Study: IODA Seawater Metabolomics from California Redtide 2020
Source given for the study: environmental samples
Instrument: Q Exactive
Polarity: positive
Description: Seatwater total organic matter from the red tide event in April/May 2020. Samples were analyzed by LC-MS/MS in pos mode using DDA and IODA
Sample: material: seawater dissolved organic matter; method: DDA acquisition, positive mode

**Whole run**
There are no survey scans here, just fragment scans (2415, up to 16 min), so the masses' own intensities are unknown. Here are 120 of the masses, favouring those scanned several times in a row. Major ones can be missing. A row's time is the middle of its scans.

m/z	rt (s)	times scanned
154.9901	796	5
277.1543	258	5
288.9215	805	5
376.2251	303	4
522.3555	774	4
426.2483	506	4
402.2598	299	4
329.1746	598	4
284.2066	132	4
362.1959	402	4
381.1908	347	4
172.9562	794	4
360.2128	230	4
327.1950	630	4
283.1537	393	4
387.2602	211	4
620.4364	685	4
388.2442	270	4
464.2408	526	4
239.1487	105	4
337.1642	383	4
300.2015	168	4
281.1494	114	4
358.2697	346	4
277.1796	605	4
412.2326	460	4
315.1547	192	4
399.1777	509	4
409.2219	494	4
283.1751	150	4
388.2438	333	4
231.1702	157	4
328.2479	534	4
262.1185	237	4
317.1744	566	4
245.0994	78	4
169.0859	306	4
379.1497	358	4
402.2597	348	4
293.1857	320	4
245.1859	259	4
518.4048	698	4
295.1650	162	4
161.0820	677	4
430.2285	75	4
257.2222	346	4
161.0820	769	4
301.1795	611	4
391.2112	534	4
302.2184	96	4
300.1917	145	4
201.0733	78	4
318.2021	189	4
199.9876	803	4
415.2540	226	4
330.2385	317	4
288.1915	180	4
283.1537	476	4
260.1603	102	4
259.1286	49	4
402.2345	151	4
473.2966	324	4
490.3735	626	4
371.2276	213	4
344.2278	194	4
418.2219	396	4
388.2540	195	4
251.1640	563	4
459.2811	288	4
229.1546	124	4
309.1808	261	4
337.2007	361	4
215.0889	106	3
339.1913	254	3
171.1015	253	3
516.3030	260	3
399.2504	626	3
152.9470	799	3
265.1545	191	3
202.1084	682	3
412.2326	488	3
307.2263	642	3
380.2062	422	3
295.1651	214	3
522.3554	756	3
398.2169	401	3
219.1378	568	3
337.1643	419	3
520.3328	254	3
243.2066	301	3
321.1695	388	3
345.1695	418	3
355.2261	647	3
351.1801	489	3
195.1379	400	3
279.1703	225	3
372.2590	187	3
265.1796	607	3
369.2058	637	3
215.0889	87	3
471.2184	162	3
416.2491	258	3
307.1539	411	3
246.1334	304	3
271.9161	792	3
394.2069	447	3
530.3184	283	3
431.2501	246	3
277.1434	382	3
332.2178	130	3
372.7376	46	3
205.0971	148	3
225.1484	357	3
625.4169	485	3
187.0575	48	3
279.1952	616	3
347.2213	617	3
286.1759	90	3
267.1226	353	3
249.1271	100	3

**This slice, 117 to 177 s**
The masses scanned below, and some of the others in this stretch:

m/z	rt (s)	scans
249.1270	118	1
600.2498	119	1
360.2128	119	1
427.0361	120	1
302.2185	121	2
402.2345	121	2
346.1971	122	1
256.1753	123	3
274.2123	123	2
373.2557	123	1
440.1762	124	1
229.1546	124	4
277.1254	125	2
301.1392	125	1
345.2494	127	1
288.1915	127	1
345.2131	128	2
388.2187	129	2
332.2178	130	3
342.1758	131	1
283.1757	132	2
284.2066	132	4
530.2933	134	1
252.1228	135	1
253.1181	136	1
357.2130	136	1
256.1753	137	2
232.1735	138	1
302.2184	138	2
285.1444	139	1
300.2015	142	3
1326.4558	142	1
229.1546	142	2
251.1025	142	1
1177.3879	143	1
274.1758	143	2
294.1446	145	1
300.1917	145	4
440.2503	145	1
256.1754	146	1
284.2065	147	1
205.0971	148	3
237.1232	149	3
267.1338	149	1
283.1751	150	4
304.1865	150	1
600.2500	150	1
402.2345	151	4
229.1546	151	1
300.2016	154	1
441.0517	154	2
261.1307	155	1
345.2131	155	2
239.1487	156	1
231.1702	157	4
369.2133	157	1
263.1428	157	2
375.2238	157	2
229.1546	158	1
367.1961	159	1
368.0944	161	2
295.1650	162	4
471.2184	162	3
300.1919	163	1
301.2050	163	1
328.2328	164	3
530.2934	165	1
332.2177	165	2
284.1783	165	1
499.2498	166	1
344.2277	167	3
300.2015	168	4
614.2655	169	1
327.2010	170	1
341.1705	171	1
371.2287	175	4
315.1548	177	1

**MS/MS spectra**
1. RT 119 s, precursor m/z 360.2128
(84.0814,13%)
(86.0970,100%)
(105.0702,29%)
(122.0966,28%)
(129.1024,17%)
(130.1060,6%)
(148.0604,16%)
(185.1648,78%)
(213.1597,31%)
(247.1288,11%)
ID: Likely formula C16H29N3O6 ([M+H]+, ion C16H30N3O6+). Confidence 0.97.
Possible structures for C16H29N3O6 [M+H]+ (probability):
  Leu-Val-Glu, CC(C)CC(N)C(=O)NC(C(=O)NC(CCC(=O)O)C(=O)O)C(C)C: 18%
  Ile-Val-Glu, CCC(C)C(N)C(=O)NC(C(=O)NC(CCC(=O)O)C(=O)O)C(C)C: 9%
  Val-Leu-Glu, CC(C)CC(NC(=O)C(N)C(C)C)C(=O)NC(CCC(=O)O)C(=O)O: 4%
  other: 69%
Fragment ions:
  84.0814 = C5H10N+
  86.0970 = C5H12N+
  105.0702 = C8H9+
  122.0966 = C8H12N+
  129.1024 = C6H13N2O+
  148.0604 = C5H10NO4+
  185.1648 = C10H21N2O+
  213.1597 = C11H21N2O2+
  247.1288 = C10H19N2O5+

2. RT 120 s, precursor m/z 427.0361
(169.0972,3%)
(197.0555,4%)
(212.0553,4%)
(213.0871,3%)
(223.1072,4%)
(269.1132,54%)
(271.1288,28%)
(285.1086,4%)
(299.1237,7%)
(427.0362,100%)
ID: Low-mass fragments fit 169.0972 C8H13N2O2+.

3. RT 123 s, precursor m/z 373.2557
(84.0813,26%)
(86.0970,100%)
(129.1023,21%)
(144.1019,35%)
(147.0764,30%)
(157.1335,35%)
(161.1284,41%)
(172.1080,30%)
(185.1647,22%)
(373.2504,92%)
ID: Formula candidates: C16H33N6O4+ 0.82. Top candidate: [M+H]+ of C16H32N6O4. Under C16H33N6O4+: fragments: 185.1647 C10H21N2O+, 172.1080 C7H14N3O2+, 161.1284 C7H17N2O2+, 157.1335 C8H17N2O+, 147.0764 C5H11N2O3+, 144.1019 C7H14NO2+, 129.1023 C6H13N2O+, 86.0970 C5H12N+, 84.0813 C5H10N+.

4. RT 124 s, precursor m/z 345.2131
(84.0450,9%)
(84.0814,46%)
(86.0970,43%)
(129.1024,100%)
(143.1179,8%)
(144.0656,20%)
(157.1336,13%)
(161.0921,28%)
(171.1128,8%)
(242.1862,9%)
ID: Likely formula C15H28N4O5 ([M+H]+, ion C15H29N4O5+). Confidence 0.86.
Fragment ions:
  84.0450 = C4H6NO+
  84.0814 = C5H10N+
  86.0970 = C5H12N+
  129.1024 = C6H13N2O+
  143.1179 = C7H15N2O+
  144.0656 = C6H10NO3+
  157.1336 = C8H17N2O+
  161.0921 = C6H13N2O3+
  171.1128 = C8H15N2O2+
  242.1862 = C12H24N3O2+

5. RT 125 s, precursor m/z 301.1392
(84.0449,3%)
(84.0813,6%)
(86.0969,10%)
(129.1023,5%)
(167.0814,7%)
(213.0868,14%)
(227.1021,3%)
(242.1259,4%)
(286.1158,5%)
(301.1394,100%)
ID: Best ion formula, uncertain: C13H21N2O6+. Confidence 0.61.
Fragment ions:
  84.0449 = C4H6NO+
  84.0813 = C5H10N+
  86.0969 = C5H12N+
  129.1023 = C6H13N2O+
  167.0814 = C8H11N2O2+
  213.0868 = C9H13N2O4+ loss of C4H8O2
  227.1021 = C10H15N2O4+ loss of C3H6O2
  242.1259 = C11H18N2O4+•
  286.1158 = C12H18N2O6+•
  301.1394 = C13H21N2O6+ precursor

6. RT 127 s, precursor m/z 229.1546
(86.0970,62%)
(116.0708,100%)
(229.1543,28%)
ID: [M+H]+ of C11H20N2O3; a weak lead is H-Ile-Pro-OH, CCC(C)C(N)C(=O)N1CCCC1C(=O)O or something close to it. Confidence 0.51. Likely class: Carboxylic acids and derivatives.
Possible structures for C11H20N2O3 [M+H]+ (probability):
  H-Ile-Pro-OH, CCC(C)C(N)C(=O)N1CCCC1C(=O)O: 18%
  Leucylproline, CC(C)CC(N)C(=O)N1CCCC1C(=O)O: 14%
  other: 68%
Fragment ions:
  86.0970 = C5H12N+
  116.0708 = C5H10NO2+
  229.1543 = C11H21N2O3+ precursor

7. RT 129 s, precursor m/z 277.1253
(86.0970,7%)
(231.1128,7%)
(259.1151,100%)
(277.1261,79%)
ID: Precursor loses H2O to 259.1151. Formula candidates: C16H21O2S+ 0.43.

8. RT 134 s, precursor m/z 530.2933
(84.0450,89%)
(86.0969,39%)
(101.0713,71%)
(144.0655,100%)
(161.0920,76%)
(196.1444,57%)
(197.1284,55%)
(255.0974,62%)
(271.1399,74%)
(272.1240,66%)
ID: Low-mass fragments fit 161.0920 C6H13N2O3+, 144.0655 C6H10NO3+, 101.0713 C4H9N2O+, 86.0969 C5H12N+.

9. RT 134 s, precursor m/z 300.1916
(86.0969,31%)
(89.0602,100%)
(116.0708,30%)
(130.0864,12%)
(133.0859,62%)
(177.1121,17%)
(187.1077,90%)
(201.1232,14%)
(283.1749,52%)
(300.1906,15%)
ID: Best ion formula, uncertain: C14H26N3O4+. Confidence 0.70.
Fragment ions:
  86.0969 = C5H12N+
  116.0708 = C5H10NO2+
  130.0864 = C6H12NO2+
  187.1077 = C8H15N2O3+
  201.1232 = C9H17N2O3+ loss of C5H9NO
  300.1906 = C14H26N3O4+ precursor

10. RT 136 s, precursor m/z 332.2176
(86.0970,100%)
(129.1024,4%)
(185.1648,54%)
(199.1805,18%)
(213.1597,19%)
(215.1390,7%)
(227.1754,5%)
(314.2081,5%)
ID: [M+H]+ of C15H29N3O5; a weak lead is Leu-Val-Thr, CC(C)CC(N)C(=O)NC(C(=O)NC(C(=O)O)C(C)O)C(C)C or something close to it. Confidence 0.50. Likely class: Polypeptides.
Possible structures for C15H29N3O5 [M+H]+ (probability):
  Leu-Val-Thr, CC(C)CC(N)C(=O)NC(C(=O)NC(C(=O)O)C(C)O)C(C)C: 9%
  Val-Leu-Thr, CC(C)CC(NC(=O)C(N)C(C)C)C(=O)NC(C(=O)O)C(C)O: 5%
  Ile-Val-Thr, CCC(C)C(N)C(=O)NC(C(=O)NC(C(=O)O)C(C)O)C(C)C: 4%
  other: 82%
Fragment ions:
  86.0970 = C5H12N+
  129.1024 = C6H13N2O+
  185.1648 = C10H21N2O+
  199.1805 = C11H23N2O+
  213.1597 = C11H21N2O2+
  215.1390 = C10H19N2O3+
  227.1754 = C12H23N2O2+
  314.2081 = C15H28N3O4+ loss of H2O

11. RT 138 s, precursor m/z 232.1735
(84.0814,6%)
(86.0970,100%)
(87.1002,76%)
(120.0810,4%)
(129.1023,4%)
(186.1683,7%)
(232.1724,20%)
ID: [M+H]+ of C11H22N2O3; probably H-Ile-Val-OH, CCC(C)C(N)C(=O)NC(C(=O)O)C(C)C or a near isomer. The selected precursor is its M+1 isotope peak. Confidence 0.76.

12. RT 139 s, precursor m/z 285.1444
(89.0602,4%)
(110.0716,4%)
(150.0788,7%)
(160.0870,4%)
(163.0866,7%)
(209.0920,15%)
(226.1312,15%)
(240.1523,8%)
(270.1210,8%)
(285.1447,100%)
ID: Tentatively Palythene, CC=CNC1=C(OC)C(=NCC(=O)O)CC(O)(CO)C1 (C13H20N2O5, [M+H]+). Confidence 0.70.
Possible structures for C13H20N2O5 [M+H]+ (probability):
  Palythene, CC=CNC1=C(OC)C(=NCC(=O)O)CC(O)(CO)C1: 70%
  other: 30%
Fragment ions:
  89.0602 = C4H9O2+
  150.0788 = C8H10N2O+•
  163.0866 = C9H11N2O+
  209.0920 = C10H13N2O3+ loss of C3H8O2
  226.1312 = C11H18N2O3+•
  270.1210 = C12H18N2O5+•
  285.1447 = C13H21N2O5+ precursor

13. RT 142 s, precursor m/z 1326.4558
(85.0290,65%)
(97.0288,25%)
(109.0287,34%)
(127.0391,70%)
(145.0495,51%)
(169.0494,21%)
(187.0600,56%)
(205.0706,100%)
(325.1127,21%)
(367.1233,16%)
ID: Low-mass fragments fit 169.0494 C8H9O4+, 145.0495 C6H9O4+, 127.0391 C6H7O3+, 109.0287 C6H5O2+, 97.0288 C5H5O2+, 85.0290 C4H5O2+.

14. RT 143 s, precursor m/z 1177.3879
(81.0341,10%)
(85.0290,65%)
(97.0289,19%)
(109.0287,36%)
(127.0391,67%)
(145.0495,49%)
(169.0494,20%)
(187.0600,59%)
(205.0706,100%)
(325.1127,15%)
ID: Low-mass fragments fit 169.0494 C8H9O4+, 145.0495 C6H9O4+, 127.0391 C6H7O3+, 109.0287 C6H5O2+, 97.0289 C5H5O2+, 85.0290 C4H5O2+.

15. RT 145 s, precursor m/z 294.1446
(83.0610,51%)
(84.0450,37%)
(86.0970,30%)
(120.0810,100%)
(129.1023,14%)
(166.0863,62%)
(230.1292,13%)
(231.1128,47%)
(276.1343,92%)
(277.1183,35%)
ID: [M+H]+ of C14H19N3O4; a weak lead is Gln-Phe, NC(=O)CCC(N)C(=O)NC(Cc1ccccc1)C(=O)O or something close to it. Confidence 0.67. Likely class: Carboxylic acids and derivatives.
Fragment ions:
  83.0610 = C4H7N2+
  84.0450 = C4H6NO+
  86.0970 = C5H12N+
  120.0810 = C8H10N+
  129.1023 = C6H13N2O+
  166.0863 = C9H12NO2+
  230.1292 = C13H16N3O+ loss of CH2O2 + H2O
  231.1128 = C13H15N2O2+ loss of CH5NO2
  276.1343 = C14H18N3O3+ loss of H2O
  277.1183 = C14H17N2O4+ loss of NH3

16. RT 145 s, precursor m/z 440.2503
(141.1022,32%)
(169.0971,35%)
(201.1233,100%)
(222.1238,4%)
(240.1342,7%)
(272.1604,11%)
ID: Best ion formula, uncertain: C20H34N5O6+. Confidence 0.59.
Fragment ions:
  141.1022 = C7H13N2O+
  169.0971 = C8H13N2O2+
  201.1233 = C9H17N2O3+
  222.1238 = C11H16N3O2+
  240.1342 = C11H18N3O3+
  272.1604 = C12H22N3O4+

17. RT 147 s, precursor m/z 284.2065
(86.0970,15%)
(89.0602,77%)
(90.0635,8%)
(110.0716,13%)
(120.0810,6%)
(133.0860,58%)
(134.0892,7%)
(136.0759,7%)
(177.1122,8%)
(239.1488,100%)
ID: Likely formula C12H26O6 ([M+NH4]+, ion C12H30NO6+). Confidence 0.84.
Fragment ions:
  89.0602 = C4H9O2+
  239.1488 = C10H23O6+ loss of C2H7N

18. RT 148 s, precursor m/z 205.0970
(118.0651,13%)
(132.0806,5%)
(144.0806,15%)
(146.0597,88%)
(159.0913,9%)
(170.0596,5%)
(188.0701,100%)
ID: [M+H]+ of C11H12N2O2, probably Tryptophan, NC(Cc1c[nH]c2ccccc12)C(=O)O. Confidence 0.84. Likely class: Indoles and derivatives.
Possible structures for C11H12N2O2 [M+H]+ (probability):
  Tryptophan, NC(Cc1c[nH]c2ccccc12)C(=O)O: 84%
  other: 16%
Fragment ions:
  118.0651 = C8H8N+ from *c1c[nH]c2ccccc12
  132.0806 = C9H10N+ from *Cc1c[nH]c2ccccc12
  144.0806 = C10H10N+ loss of CH3NO2
  146.0597 = C9H8NO+ loss of C2H5NO
  159.0913 = C10H11N2+ tryptophan immonium
  170.0596 = C11H8NO+ loss of H2O + NH3
  188.0701 = C11H10NO2+ loss of NH3

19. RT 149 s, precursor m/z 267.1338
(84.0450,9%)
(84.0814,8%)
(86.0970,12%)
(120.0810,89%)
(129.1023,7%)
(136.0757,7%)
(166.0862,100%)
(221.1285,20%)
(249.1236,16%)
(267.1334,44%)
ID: [M+H]+ of C13H18N2O4; probably H-Thr-Phe-OH, CC(O)C(N)C(=O)NC(Cc1ccccc1)C(=O)O or a near isomer. Confidence 0.73. Likely class: Carboxylic acids and derivatives.
Possible structures for C13H18N2O4 [M+H]+ (probability):
  H-Thr-Phe-OH, CC(O)C(N)C(=O)NC(Cc1ccccc1)C(=O)O: 29%
  other: 71%
Fragment ions:
  84.0450 = C4H6NO+
  84.0814 = C5H10N+
  86.0970 = C5H12N+
  120.0810 = C8H10N+
  129.1023 = C6H13N2O+
  136.0757 = C8H10NO+
  166.0862 = C9H12NO2+
  221.1285 = C12H17N2O2+ loss of CH2O2
  249.1236 = C13H17N2O3+ loss of H2O
  267.1334 = C13H19N2O4+ precursor

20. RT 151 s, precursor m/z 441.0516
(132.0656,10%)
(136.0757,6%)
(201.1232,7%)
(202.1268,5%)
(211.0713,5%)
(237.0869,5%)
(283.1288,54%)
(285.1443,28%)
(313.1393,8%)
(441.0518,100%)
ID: Low-mass fragments fit 136.0757 C8H10NO+, 132.0656 C5H10NO3+.

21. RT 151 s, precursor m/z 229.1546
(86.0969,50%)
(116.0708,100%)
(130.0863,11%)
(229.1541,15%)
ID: [M+H]+ of C11H20N2O3; a weak lead is H-Ile-Pro-OH, CCC(C)C(N)C(=O)N1CCCC1C(=O)O or something close to it. Confidence 0.51. Likely class: Carboxylic acids and derivatives.
Possible structures for C11H20N2O3 [M+H]+ (probability):
  H-Ile-Pro-OH, CCC(C)C(N)C(=O)N1CCCC1C(=O)O: 18%
  Leucylproline, CC(C)CC(N)C(=O)N1CCCC1C(=O)O: 14%
  other: 68%
Fragment ions:
  86.0969 = C5H12N+
  116.0708 = C5H10NO2+
  130.0863 = C6H12NO2+ loss of C5H9NO
  229.1541 = C11H21N2O3+ precursor

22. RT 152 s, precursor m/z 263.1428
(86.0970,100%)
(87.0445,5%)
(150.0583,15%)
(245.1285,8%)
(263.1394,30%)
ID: [M+H]+ of C11H22N2O3S; probably Leu-met, CSCCC(NC(=O)C(N)CC(C)C)C(=O)O or a near isomer. Confidence 0.75.
Possible structures for C11H22N2O3S [M+H]+ (probability):
  Leu-met, CSCCC(NC(=O)C(N)CC(C)C)C(=O)O: 25%
  H-Ile-Met-OH, CCC(C)C(N)C(=O)NC(CCSC)C(=O)O: 7%
  other: 68%
Fragment ions:
  86.0970 = C5H12N+
  87.0445 = C4H7O2+
  150.0583 = C5H12NO2S+

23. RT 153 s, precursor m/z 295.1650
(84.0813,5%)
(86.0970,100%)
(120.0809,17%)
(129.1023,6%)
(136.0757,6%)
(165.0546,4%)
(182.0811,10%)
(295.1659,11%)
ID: [M+H]+ of C15H22N2O4; a weak lead is H-Leu-Tyr-OH, CC(C)CC(N)C(=O)NC(Cc1ccc(O)cc1)C(=O)O or something close to it. Confidence 0.56. Likely class: Carboxylic acids and derivatives.
Fragment ions:
  84.0813 = C5H10N+
  86.0970 = C5H12N+
  120.0809 = C8H10N+
  129.1023 = C6H13N2O+
  136.0757 = C8H10NO+
  165.0546 = C9H9O3+
  182.0811 = C9H12NO3+
  295.1659 = C15H23N2O4+ precursor

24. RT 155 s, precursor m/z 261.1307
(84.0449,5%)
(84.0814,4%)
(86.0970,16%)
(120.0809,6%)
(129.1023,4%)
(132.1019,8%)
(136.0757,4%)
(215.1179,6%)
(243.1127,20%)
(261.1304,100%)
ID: Low-mass fragments fit 136.0757 C8H10NO+, 132.1019 C6H14NO2+, 129.1023 C6H13N2O+, 120.0809 C8H10N+.

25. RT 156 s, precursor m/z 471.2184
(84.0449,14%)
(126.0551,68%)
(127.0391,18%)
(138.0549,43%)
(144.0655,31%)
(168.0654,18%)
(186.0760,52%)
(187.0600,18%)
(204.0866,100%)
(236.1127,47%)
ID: Best ion formula, uncertain: C18H35N2O12+. Confidence 0.75.
Fragment ions:
  84.0449 = C4H6NO+
  126.0551 = C6H8NO2+
  127.0391 = C6H7O3+
  138.0549 = C7H8NO2+
  144.0655 = C6H10NO3+
  168.0654 = C8H10NO3+
  186.0760 = C8H12NO4+
  187.0600 = C8H11O5+
  204.0866 = C8H14NO5+
  236.1127 = C9H18NO6+

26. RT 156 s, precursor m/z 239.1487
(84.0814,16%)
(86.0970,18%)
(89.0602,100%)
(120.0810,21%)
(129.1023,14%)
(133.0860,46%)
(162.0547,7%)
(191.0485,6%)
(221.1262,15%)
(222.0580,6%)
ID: Low-mass fragments fit 129.1023 C6H13N2O+, 120.0810 C8H10N+, 89.0602 C4H9O2+.

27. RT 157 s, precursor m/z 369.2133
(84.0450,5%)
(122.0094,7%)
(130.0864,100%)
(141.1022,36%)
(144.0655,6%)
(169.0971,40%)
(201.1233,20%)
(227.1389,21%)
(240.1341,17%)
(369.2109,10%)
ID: Likely formula C17H28N4O5 ([M+H]+, ion C17H29N4O5+). Confidence 0.82.
Fragment ions:
  84.0450 = C4H6NO+
  122.0094 = C2H4NO5+
  130.0864 = C6H12NO2+
  141.1022 = C7H13N2O+
  144.0655 = C6H10NO3+
  169.0971 = C8H13N2O2+
  201.1233 = C9H17N2O3+
  227.1389 = C11H19N2O3+
  240.1341 = C11H18N3O3+
  369.2109 = C17H29N4O5+ precursor

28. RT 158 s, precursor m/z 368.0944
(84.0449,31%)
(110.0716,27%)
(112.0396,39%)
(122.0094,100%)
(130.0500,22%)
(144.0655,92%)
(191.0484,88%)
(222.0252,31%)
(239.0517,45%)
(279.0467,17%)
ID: Likely formula C12H21N3O6S2 ([M+H]+, ion C12H22N3O6S2+). Confidence 0.76.
Fragment ions:
  84.0449 = C4H6NO+
  110.0716 = C5H8N3+
  112.0396 = C5H6NO2+
  130.0500 = C5H8NO3+
  144.0655 = C6H10NO3+
  191.0484 = C6H11N2O3S+
  222.0252 = C7H12NO3S2+
  239.0517 = C7H15N2O3S2+
  279.0467 = C9H15N2O4S2+ loss of C3H7NO2

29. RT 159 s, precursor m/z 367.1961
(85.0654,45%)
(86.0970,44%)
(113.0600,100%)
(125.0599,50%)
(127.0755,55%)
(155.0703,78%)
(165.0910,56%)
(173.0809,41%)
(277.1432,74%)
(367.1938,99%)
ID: Likely formula C15H28N4O5 ([M+Na]+, ion C15H28N4NaO5+). Another ion of the same compound would help confirm this. Confidence 0.79.
Fragment ions:
  85.0654 = C5H9O+
  86.0970 = C5H12N+
  113.0600 = C6H9O2+
  125.0599 = C7H9O2+
  127.0755 = C7H11O2+
  155.0703 = C8H11O3+
  165.0910 = C10H13O2+
  367.1938 = C15H28N4NaO5+ precursor

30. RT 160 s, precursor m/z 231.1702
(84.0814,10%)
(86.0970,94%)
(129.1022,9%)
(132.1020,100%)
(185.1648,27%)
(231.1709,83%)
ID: [M+H]+ of C11H22N2O3; a weak lead is H-Ile-Val-OH, CCC(C)C(N)C(=O)NC(C(=O)O)C(C)C or something close to it. Confidence 0.52. Likely class: Carboxylic acids and derivatives.
Fragment ions:
  84.0814 = C5H10N+
  86.0970 = C5H12N+
  129.1022 = C6H13N2O+
  132.1020 = C6H14NO2+ loss of C5H9NO
  185.1648 = C10H21N2O+ loss of CH2O2
  231.1709 = C11H23N2O3+ precursor

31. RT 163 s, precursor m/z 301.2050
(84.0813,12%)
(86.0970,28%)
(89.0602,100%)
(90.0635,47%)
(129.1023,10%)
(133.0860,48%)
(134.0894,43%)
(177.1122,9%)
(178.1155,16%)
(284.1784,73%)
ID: Precursor loses NH3 to 284.1784. Low-mass fragments fit 129.1023 C6H13N2O+, 89.0602 C4H9O2+.

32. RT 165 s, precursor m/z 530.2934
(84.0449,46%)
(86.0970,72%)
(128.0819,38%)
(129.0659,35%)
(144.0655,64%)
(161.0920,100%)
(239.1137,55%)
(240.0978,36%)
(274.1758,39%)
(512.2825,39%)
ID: Likely formula C22H39N7O8 ([M+H]+, ion C22H40N7O8+). Confidence 0.86.
Possible structures for C22H39N7O8 [M+H]+ (probability):
  COC(=O)C(CCC(N)=O)NC(=O)C(CC(C)C)NC(=O)C(CCC(N)=O)NC(=O)C(N)CCC(N)=O (in silico): 13%
  other: 87%
Fragment ions:
  84.0449 = C4H6NO+
  86.0970 = C5H12N+
  128.0819 = C5H10N3O+
  129.0659 = C5H9N2O2+
  144.0655 = C6H10NO3+
  161.0920 = C6H13N2O3+
  240.0978 = C10H14N3O4+
  274.1758 = C12H24N3O4+
  512.2825 = C22H38N7O7+ loss of H2O

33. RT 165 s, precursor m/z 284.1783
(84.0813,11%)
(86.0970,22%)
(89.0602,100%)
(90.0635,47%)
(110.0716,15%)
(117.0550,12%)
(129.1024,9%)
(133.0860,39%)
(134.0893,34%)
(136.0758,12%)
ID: Low-mass fragments fit 136.0758 C8H10NO+, 129.1024 C6H13N2O+, 110.0716 C5H8N3+.

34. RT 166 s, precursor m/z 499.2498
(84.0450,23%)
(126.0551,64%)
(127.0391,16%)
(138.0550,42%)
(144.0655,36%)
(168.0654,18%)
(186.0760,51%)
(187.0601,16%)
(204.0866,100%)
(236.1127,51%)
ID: Likely formula C20H35NO12 ([M+NH4]+, ion C20H39N2O12+). Confidence 0.80. Likely class: Organooxygen compounds.
Fragment ions:
  84.0450 = C4H6NO+
  126.0551 = C6H8NO2+
  127.0391 = C6H7O3+
  138.0550 = C7H8NO2+
  144.0655 = C6H10NO3+
  168.0654 = C8H10NO3+
  186.0760 = C8H12NO4+
  187.0601 = C8H11O5+
  204.0866 = C8H14NO5+
  236.1127 = C9H18NO6+

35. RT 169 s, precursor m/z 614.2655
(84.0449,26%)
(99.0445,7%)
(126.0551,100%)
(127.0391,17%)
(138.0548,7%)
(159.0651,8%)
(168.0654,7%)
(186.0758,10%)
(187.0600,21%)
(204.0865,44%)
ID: Formula candidates: C25H44NO16+ 0.88. Under C25H44NO16+: fragments: 204.0865 C8H14NO5+, 187.0600 C8H11O5+, 186.0758 C8H12NO4+, 168.0654 C8H10NO3+, 159.0651 C7H11O4+, 127.0391 C6H7O3+, 99.0445 C5H7O2+.

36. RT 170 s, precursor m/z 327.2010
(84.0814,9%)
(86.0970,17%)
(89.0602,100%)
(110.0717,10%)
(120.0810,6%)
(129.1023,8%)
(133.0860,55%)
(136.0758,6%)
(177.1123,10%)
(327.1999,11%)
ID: Low-mass fragments fit 136.0758 C8H10NO+, 129.1023 C6H13N2O+, 120.0810 C8H10N+, 110.0717 C5H8N3+, 89.0602 C4H9O2+.

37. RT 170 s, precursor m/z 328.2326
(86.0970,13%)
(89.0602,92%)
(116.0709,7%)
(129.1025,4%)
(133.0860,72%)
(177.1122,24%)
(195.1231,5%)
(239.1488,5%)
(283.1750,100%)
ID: Tentatively CCOCCOCCOCCOCCOCCOCCO (C14H30O7, [M+NH4]+). Confidence 0.62.
Possible structures for C14H30O7 [M+NH4]+ (probability):
  CCOCCOCCOCCOCCOCCOCCO: 62%
  other: 38%
Fragment ions:
  89.0602 = C4H9O2+
  177.1122 = C8H17O4+
  195.1231 = C8H19O5+
  239.1488 = C10H23O6+ loss of C4H11NO
  283.1750 = C12H27O7+ loss of C2H7N

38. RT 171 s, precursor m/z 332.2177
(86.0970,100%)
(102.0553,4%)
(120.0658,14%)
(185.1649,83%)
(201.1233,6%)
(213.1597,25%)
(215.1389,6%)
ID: [M+H]+ of C15H29N3O5; a weak lead is Leu-Val-Thr, CC(C)CC(N)C(=O)NC(C(=O)NC(C(=O)O)C(C)O)C(C)C or something close to it. Confidence 0.50. Likely class: Polypeptides.
Possible structures for C15H29N3O5 [M+H]+ (probability):
  Leu-Val-Thr, CC(C)CC(N)C(=O)NC(C(=O)NC(C(=O)O)C(C)O)C(C)C: 9%
  Val-Leu-Thr, CC(C)CC(NC(=O)C(N)C(C)C)C(=O)NC(C(=O)O)C(C)O: 5%
  Ile-Val-Thr, CCC(C)C(N)C(=O)NC(C(=O)NC(C(=O)O)C(C)O)C(C)C: 4%
  other: 82%
Fragment ions:
  86.0970 = C5H12N+
  102.0553 = C4H8NO2+
  120.0658 = C4H10NO3+
  185.1649 = C10H21N2O+
  201.1233 = C9H17N2O3+
  213.1597 = C11H21N2O2+
  215.1389 = C10H19N2O3+

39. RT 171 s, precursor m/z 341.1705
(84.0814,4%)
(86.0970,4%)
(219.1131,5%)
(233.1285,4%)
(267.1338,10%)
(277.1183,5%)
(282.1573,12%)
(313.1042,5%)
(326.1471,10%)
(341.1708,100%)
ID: Formula candidates: C16H25N2O6+ 0.89. Top candidate: [M+H]+ of C16H24N2O6. Under C16H25N2O6+: assigned product ions: 277.1183 C14H17N2O4+, 267.1338 C13H19N2O4+, 233.1285 C13H17N2O2+, 219.1131 C12H15N2O2+, 86.0970 C5H12N+, 84.0814 C5H10N+.

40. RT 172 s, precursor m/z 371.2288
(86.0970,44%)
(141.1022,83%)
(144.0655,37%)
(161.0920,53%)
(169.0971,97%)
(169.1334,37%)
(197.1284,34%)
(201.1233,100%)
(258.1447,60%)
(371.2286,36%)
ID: Best ion formula, uncertain: C17H31N4O5+. Confidence 0.68.
Fragment ions:
  86.0970 = C5H12N+
  141.1022 = C7H13N2O+
  144.0655 = C6H10NO3+
  161.0920 = C6H13N2O3+
  169.0971 = C8H13N2O2+
  169.1334 = C9H17N2O+
  197.1284 = C10H17N2O2+
  201.1233 = C9H17N2O3+
  258.1447 = C11H20N3O4+
  371.2286 = C17H31N4O5+ precursor

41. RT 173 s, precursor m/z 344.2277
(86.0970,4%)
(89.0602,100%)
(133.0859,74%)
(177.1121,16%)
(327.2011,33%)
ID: [M+NH4]+ of C14H30O8: heptaethylene glycol, OCCOCCOCCOCCOCCOCCOCCO. Confidence 0.96. Likely class: Organooxygen compounds.
Possible structures for C14H30O8 [M+NH4]+ (probability):
  heptaethylene glycol, OCCOCCOCCOCCOCCOCCOCCO: 96%
  other: 4%
Fragment ions:
  89.0602 = C4H9O2+ from *CCOCCO
  177.1121 = C8H17O4+ from *CCOCCOCCOCCO
  327.2011 = C14H31O8+ loss of NH3

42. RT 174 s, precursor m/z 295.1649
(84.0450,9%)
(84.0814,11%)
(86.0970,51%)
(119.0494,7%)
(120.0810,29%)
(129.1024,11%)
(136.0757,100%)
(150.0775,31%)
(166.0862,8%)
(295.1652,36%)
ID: [M+H]+ of C15H22N2O4; probably H-Tyr-Ile-OH, CCC(C)C(NC(=O)C(N)Cc1ccc(O)cc1)C(=O)O or a near isomer. Confidence 0.89. Likely class: Carboxylic acids and derivatives.
Possible structures for C15H22N2O4 [M+H]+ (probability):
  H-Tyr-Ile-OH, CCC(C)C(NC(=O)C(N)Cc1ccc(O)cc1)C(=O)O: 15%
  H-Tyr-Leu-OH, CC(C)CC(NC(=O)C(N)Cc1ccc(O)cc1)C(=O)O: 9%
  other: 76%
Fragment ions:
  84.0450 = C4H6NO+
  84.0814 = C5H10N+
  86.0970 = C5H12N+
  119.0494 = C8H7O+
  120.0810 = C8H10N+
  129.1024 = C6H13N2O+
  136.0757 = C8H10NO+
  166.0862 = C9H12NO2+
  295.1652 = C15H23N2O4+ precursor

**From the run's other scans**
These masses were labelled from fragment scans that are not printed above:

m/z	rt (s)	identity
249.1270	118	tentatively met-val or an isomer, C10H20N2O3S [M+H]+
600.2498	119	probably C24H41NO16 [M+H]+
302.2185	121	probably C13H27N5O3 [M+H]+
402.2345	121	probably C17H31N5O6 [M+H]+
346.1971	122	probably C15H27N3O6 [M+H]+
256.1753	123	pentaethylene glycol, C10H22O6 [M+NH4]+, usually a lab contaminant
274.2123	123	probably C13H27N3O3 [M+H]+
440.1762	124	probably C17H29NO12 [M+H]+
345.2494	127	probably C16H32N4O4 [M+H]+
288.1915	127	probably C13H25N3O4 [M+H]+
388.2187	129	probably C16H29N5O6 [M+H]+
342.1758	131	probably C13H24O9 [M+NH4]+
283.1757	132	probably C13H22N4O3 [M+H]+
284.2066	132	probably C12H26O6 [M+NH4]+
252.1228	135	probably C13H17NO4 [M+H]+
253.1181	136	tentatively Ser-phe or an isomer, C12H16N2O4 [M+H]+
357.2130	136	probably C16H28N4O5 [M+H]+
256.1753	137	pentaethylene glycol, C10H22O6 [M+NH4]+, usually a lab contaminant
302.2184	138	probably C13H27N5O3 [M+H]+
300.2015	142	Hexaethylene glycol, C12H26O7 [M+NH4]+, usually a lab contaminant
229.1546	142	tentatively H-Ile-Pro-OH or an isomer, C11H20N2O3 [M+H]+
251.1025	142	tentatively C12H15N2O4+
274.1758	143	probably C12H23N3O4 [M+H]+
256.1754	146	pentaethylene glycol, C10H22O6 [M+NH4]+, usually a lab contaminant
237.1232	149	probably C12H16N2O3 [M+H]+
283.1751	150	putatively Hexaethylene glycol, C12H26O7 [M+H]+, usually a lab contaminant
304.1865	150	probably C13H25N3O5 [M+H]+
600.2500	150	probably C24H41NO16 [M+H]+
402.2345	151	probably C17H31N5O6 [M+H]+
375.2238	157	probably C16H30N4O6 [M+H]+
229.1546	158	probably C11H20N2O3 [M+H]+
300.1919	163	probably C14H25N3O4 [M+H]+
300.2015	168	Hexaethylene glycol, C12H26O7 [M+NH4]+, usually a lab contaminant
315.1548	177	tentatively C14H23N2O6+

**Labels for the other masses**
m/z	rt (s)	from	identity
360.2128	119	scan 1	probably C16H29N3O6 [M+H]+
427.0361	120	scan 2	no label
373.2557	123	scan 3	no label
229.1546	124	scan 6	tentatively H-Ile-Pro-OH or an isomer, C11H20N2O3 [M+H]+
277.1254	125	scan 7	no label
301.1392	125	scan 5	tentatively C13H21N2O6+
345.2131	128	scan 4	probably C15H28N4O5 [M+H]+
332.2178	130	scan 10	tentatively Leu-Val-Thr or an isomer, C15H29N3O5 [M+H]+
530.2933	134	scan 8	no label
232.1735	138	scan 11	perhaps an isotope peak of C11H23N2O3+
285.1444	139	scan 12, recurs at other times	tentatively Palythene, C13H20N2O5 [M+H]+ (perhaps background, or a peak's tail)
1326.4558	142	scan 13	no label
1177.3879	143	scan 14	no label
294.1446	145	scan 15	tentatively Gln-Phe or an isomer, C14H19N3O4 [M+H]+
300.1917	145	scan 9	tentatively C14H26N3O4+
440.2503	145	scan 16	tentatively C20H34N5O6+
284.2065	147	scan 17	probably C12H26O6 [M+NH4]+, in a PEG-type series, so probably a contaminant
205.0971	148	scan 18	likely Tryptophan, C11H12N2O2 [M+H]+
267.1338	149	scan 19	likely H-Thr-Phe-OH or an isomer, C13H18N2O4 [M+H]+
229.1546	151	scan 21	tentatively H-Ile-Pro-OH or an isomer, C11H20N2O3 [M+H]+
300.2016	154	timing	probably [M+NH4]+ of the molecule that gives 283.1751 (putatively Hexaethylene glycol), usually a lab contaminant
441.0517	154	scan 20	no label
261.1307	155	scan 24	no label
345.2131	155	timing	probably [M+H]+ of the molecule that gives 367.1961 (C15H28N4O5)
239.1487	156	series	likely an ethoxylated polymer, one of a series 44.026 Da apart in neutral mass
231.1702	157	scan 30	tentatively H-Ile-Val-OH or an isomer, C11H22N2O3 [M+H]+
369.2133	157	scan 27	probably C17H28N4O5 [M+H]+
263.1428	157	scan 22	likely Leu-met or an isomer, C11H22N2O3S [M+H]+
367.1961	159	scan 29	probably C15H28N4O5 [M+Na]+
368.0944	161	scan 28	probably C12H21N3O6S2 [M+H]+
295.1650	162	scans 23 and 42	likely H-Tyr-Ile-OH or an isomer, C15H22N2O4 [M+H]+
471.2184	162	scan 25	tentatively C18H35N2O12+
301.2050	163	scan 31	no label
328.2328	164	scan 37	tentatively CCOCCOCCOCCOCCOCCOCCO, C14H30O7 [M+NH4]+, usually a lab contaminant
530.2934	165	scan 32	probably C22H39N7O8 [M+H]+
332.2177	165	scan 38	tentatively Leu-Val-Thr or an isomer, C15H29N3O5 [M+H]+
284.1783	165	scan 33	no label
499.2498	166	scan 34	probably C20H35NO12 [M+NH4]+
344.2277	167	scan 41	heptaethylene glycol, C14H30O8 [M+NH4]+, usually a lab contaminant
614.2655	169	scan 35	no label
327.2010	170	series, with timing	probably [M+H]+ of the molecule that gives 344.2277 (heptaethylene glycol), usually a lab contaminant
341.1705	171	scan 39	no label
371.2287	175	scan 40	tentatively C17H31N4O5+

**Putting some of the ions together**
- At 150 s, 2 masses probably come from one molecule, putatively Hexaethylene glycol (C12H26O7), usually a lab contaminant: 283.1751 [M+H]+ and 300.2016 [M+NH4]+.
- At 159 s, 2 masses probably come from one molecule, C15H28N4O5: 367.1961 [M+Na]+ and 345.2131 [M+H]+.
- At 167 s, 2 masses probably come from one molecule, heptaethylene glycol (C14H30O8), usually a lab contaminant: 344.2277 [M+NH4]+ and 327.2010 [M+H]+.